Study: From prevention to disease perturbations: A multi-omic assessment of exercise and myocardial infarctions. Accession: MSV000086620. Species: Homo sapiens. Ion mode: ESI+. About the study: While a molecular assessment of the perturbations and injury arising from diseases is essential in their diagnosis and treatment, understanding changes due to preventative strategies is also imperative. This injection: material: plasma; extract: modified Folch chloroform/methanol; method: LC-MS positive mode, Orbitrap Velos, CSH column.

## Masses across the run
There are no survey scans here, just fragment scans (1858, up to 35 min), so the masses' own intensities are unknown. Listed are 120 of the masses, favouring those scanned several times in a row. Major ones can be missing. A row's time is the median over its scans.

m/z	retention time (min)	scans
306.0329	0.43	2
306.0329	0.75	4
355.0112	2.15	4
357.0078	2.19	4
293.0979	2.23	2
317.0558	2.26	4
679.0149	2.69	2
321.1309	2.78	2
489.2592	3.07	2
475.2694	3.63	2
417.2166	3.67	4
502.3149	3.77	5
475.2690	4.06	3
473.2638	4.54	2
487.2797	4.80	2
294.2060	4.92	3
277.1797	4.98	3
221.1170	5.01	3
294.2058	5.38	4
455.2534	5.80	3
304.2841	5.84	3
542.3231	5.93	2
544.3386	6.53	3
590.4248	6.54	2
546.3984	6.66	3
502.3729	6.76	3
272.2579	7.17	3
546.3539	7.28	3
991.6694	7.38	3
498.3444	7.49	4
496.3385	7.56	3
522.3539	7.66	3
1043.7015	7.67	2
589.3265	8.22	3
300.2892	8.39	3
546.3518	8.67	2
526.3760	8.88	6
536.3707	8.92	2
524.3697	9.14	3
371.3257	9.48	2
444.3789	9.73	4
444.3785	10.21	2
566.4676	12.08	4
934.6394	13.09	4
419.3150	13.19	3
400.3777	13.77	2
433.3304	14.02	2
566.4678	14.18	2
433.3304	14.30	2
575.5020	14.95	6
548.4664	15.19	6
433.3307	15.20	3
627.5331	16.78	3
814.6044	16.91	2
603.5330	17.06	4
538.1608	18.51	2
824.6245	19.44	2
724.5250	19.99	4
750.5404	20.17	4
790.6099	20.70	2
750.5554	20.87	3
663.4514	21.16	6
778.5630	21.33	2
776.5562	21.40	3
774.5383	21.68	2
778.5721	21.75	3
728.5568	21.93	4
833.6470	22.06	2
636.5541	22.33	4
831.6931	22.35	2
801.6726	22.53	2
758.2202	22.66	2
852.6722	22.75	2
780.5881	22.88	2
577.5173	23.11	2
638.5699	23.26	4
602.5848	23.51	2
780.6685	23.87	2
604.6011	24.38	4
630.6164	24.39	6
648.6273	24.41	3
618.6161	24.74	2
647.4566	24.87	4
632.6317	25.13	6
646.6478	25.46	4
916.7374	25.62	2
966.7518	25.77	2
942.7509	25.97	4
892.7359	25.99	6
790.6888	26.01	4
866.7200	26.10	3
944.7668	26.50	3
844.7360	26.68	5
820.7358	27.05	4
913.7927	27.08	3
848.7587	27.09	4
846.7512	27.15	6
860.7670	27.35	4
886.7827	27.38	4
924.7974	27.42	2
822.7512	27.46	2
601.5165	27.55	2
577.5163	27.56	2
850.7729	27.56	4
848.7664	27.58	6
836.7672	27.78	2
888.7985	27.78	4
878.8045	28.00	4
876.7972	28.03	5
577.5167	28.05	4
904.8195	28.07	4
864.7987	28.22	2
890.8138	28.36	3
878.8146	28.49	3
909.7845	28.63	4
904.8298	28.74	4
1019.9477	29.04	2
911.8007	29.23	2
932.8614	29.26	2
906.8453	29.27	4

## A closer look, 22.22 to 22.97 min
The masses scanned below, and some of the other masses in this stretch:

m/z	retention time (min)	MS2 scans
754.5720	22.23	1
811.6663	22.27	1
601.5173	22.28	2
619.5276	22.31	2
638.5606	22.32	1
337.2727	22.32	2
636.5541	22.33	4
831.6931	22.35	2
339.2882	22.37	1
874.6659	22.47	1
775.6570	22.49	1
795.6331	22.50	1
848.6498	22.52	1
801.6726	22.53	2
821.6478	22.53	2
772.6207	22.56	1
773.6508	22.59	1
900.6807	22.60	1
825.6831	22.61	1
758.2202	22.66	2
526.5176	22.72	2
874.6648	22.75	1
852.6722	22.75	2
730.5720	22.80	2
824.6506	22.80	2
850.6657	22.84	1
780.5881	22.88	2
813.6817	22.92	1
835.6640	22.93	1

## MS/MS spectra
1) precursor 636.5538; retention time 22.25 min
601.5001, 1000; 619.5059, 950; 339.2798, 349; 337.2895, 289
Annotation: The ion is C39H74NO5+. A better scan would help confirm this. Some main peaks are unassigned, so the spectrum may be mixed.

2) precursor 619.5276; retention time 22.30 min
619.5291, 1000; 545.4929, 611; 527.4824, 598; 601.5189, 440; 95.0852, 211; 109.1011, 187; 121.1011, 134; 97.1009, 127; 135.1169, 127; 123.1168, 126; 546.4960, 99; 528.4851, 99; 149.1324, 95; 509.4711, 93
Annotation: C39H71O5+; most likely C39H70O5 as [M+H]+. No structure assigned. Estimated probability 0.85.
Assigned peaks:
619.5291: precursor
601.5189: C39H69O4+
545.4929: C36H65O3+
527.4824: C36H63O2+
509.4711: C36H61O+
149.1324: C11H17+
135.1169: C10H15+
123.1168: C9H15+
121.1011: C9H13+
109.1011: C8H13+
97.1009: C7H13+
95.0852: C7H11+

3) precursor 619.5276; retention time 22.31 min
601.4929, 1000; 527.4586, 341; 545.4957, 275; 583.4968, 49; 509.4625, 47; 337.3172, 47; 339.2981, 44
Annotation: The ion is C39H71O5+. A better scan would help confirm this. Some main peaks are unassigned, so the spectrum may be mixed.

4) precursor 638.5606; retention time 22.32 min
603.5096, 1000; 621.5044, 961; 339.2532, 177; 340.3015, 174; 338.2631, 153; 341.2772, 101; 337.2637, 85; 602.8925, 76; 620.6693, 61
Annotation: Ion formula probably C39H74NO5+. The selected precursor is its M+2 isotope peak.

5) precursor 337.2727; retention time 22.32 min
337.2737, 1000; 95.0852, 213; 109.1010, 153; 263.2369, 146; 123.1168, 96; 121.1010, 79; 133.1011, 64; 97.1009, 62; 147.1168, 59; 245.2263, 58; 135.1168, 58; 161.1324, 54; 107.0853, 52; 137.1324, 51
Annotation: Probably MG 18:2, C21H38O4, as [M+H-H2O]+. Estimated probability 0.72.
Assigned peaks:
337.2737: precursor
263.2369: C18H31O+
245.2263: C18H29+
161.1324: C12H17+
147.1168: C11H15+
137.1324: C10H17+
135.1168: C10H15+
133.1011: C10H13+
123.1168: C9H15+
121.1010: C9H13+
109.1010: C8H13+
107.0853: C8H11+
97.1009: C7H13+
95.0852: C7H11+

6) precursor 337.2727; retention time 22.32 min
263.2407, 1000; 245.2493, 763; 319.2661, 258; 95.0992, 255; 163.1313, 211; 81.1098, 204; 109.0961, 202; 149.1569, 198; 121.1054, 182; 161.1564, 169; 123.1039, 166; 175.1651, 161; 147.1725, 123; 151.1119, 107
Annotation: Ion formula probably C21H37O3+. Some main peaks are unassigned, so the spectrum may be mixed.

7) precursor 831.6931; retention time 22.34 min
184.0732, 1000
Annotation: C47H96N2O7P+; most likely C47H95N2O7P as [M+H]+. No structure assigned. Estimated probability 0.85.
Assigned peaks:
184.0732: C5H15NO4P+

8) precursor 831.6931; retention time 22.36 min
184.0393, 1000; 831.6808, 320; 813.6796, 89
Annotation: C47H96N2O7P+; most likely C47H95N2O7P as [M+H]+. No structure assigned. A better scan would help confirm this. Estimated probability 0.77.
Assigned peaks:
813.6796: C47H94N2O6P+
184.0393: C11H6NO2+

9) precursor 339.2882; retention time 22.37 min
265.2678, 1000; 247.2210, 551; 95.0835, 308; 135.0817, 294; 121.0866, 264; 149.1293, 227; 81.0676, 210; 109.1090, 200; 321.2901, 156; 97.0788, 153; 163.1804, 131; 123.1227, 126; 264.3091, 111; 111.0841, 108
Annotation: Ion formula probably C21H39O3+. Some main peaks are unassigned, so the spectrum may be mixed.

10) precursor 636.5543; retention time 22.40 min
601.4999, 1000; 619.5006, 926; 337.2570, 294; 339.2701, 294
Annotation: Elutes with scan 2, and together they fit one molecule, C39H70O5, as [M+H]+ there and [M+NH4]+ here. That would make the ion C39H74NO5+.

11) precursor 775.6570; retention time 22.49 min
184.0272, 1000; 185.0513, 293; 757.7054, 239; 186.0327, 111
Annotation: Ion formula probably C44H90N2O6P+. The selected precursor is its M+2 isotope peak.

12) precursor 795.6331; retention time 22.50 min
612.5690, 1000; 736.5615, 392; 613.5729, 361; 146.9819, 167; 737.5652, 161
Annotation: C44H89N2NaO6P+; most likely C44H89N2O6P as [M+Na]+. No structure assigned. Estimated probability 0.78. Likely class: Sphingolipids.
Assigned peaks:
736.5615: C41H80NNaO6P+
146.9819: C2H5NaO4P+

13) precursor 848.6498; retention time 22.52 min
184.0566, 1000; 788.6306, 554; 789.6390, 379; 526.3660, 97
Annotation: Ion formula probably C50H91NO7P+. A better scan would help confirm this.

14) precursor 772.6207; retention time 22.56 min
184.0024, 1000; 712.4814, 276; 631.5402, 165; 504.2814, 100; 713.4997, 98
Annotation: The ion is C44H87NO7P+. A better scan would help confirm this.

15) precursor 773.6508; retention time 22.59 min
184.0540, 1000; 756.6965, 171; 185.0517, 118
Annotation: Ion formula probably C44H90N2O6P+. A better scan would help confirm this.

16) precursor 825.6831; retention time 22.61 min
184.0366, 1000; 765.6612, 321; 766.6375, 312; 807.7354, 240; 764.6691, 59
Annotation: Probably SM 43:3;O2, C48H93N2O6P, as [M+H]+. A better scan would help confirm this. Estimated probability 0.83.
Assigned peaks:
766.6375: C45H87N2O5P+•
765.6612: C46H90N2O4P+
764.6691: C47H91NO4P+
184.0366: C4H11NO5P+

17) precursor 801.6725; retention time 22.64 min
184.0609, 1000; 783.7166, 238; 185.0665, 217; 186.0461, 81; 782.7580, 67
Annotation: Ion formula probably C46H92N2O6P+. The selected precursor is its M+2 isotope peak.

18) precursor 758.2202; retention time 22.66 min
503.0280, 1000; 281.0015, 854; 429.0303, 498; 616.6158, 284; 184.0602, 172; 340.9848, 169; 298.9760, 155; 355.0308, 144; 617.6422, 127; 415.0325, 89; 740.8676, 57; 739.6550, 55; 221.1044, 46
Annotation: Reads as siloxane background ion. A better scan would help confirm this. Estimated probability 0.93.

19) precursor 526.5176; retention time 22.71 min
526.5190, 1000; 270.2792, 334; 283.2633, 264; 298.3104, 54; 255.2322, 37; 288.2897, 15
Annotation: The ion is C33H68NO3+. A better scan would help confirm this. Estimated probability 0.97.
Assigned peaks:
526.5190: precursor
298.3104: C19H40NO+
288.2897: C17H38NO2+
283.2633: C18H35O2+
270.2792: C17H36NO+
255.2322: C16H31O2+

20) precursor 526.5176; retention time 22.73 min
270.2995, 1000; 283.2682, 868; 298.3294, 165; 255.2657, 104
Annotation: The ion is C33H68NO3+. A better scan would help confirm this.

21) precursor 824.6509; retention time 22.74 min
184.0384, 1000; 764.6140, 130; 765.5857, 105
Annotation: C48H91NO7P+; most likely C48H90NO7P as [M+H]+. No structure assigned. A better scan would help confirm this. Estimated probability 0.90.
Assigned peaks:
184.0384: C11H6NO2+

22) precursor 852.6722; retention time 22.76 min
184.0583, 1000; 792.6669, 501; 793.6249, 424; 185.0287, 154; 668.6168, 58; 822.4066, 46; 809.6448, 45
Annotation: Ion formula probably C50H93NO7P+. The selected precursor is its M+2 isotope peak.

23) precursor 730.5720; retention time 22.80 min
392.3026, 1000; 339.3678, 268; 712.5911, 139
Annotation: Ion formula probably C41H81NO7P+. Estimated probability 0.70.

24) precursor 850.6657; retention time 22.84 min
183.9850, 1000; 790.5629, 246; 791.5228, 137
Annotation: Ion formula probably C50H93NO7P+. A better scan would help confirm this. Some main peaks are unassigned, so the spectrum may be mixed.

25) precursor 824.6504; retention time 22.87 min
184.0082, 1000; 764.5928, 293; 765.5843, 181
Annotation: Ion formula probably C48H91NO7P+. A better scan would help confirm this.

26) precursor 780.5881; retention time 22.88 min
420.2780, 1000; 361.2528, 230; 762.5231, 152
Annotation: Ion formula probably C45H83NO7P+. Estimated probability 0.81. Likely class: Glycerophospholipids. A better scan would help confirm this.
Assigned peaks:
420.2780: C25H41O3P+•
361.2528: C26H33O+

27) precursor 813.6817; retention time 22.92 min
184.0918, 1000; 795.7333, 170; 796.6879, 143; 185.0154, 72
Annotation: Ion formula probably C47H94N2O6P+. A better scan would help confirm this. Some main peaks are unassigned, so the spectrum may be mixed.

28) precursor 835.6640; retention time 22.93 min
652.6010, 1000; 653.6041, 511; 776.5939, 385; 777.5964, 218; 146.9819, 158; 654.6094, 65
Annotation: Lipid SM 42:2;O2 (C47H93N2O6P, [M+Na]+); chains and positions are not fixed. Estimated probability 1.00.
Assigned peaks:
776.5939: C44H84NNaO6P+
146.9819: C2H5NaO4P+

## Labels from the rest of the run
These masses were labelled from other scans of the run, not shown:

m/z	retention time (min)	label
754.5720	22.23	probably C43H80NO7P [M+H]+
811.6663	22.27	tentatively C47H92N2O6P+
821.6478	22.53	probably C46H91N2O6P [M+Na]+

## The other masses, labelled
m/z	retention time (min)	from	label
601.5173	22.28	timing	probably [M+H-H2O]+ of the molecule that gives 619.5276 (C39H70O5)
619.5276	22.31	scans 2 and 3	probably C39H70O5 [M+H]+
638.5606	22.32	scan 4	perhaps an isotope peak of C39H74NO5+
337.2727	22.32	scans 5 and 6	likely MG 18:2, C21H38O4 [M+H-H2O]+
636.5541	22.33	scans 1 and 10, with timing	probably [M+NH4]+ of the molecule that gives 619.5276 (C39H70O5)
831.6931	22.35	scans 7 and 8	probably C47H95N2O7P [M+H]+
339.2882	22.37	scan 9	tentatively C21H39O3+ (the spectrum may be mixed)
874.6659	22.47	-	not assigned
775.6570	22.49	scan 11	perhaps an isotope peak of C44H90N2O6P+
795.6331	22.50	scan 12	probably C44H89N2O6P [M+Na]+
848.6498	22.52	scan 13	tentatively C50H91NO7P+
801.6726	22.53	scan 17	perhaps an isotope peak of C46H92N2O6P+
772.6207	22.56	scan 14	probably C44H87NO7P+
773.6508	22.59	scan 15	tentatively C44H90N2O6P+
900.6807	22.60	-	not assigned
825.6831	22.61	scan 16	likely SM 43:3;O2, C48H93N2O6P [M+H]+
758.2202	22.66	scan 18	probably a siloxane background ion
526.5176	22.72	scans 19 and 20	probably C33H68NO3+
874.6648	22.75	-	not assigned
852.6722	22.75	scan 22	perhaps an isotope peak of C50H93NO7P+
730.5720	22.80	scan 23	tentatively C41H81NO7P+
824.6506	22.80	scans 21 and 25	probably C48H90NO7P [M+H]+
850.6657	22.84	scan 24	tentatively C50H93NO7P+ (the spectrum may be mixed)
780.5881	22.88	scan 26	tentatively C45H83NO7P+
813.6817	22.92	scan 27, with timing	probably [M+H]+ of the molecule that gives 835.6640 (SM 42:2;O2)
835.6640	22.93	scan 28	SM 42:2;O2, C47H93N2O6P [M+Na]+

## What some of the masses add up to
- At 22.31 min, 3 masses probably come from one molecule, C39H70O5: 619.5276 [M+H]+, 636.5541 [M+NH4]+ and 601.5173 [M+H-H2O]+.
- At 22.93 min, 2 masses probably come from one molecule, SM 42:2;O2 (C47H93N2O6P): 835.6640 [M+Na]+ and 813.6817 [M+H]+.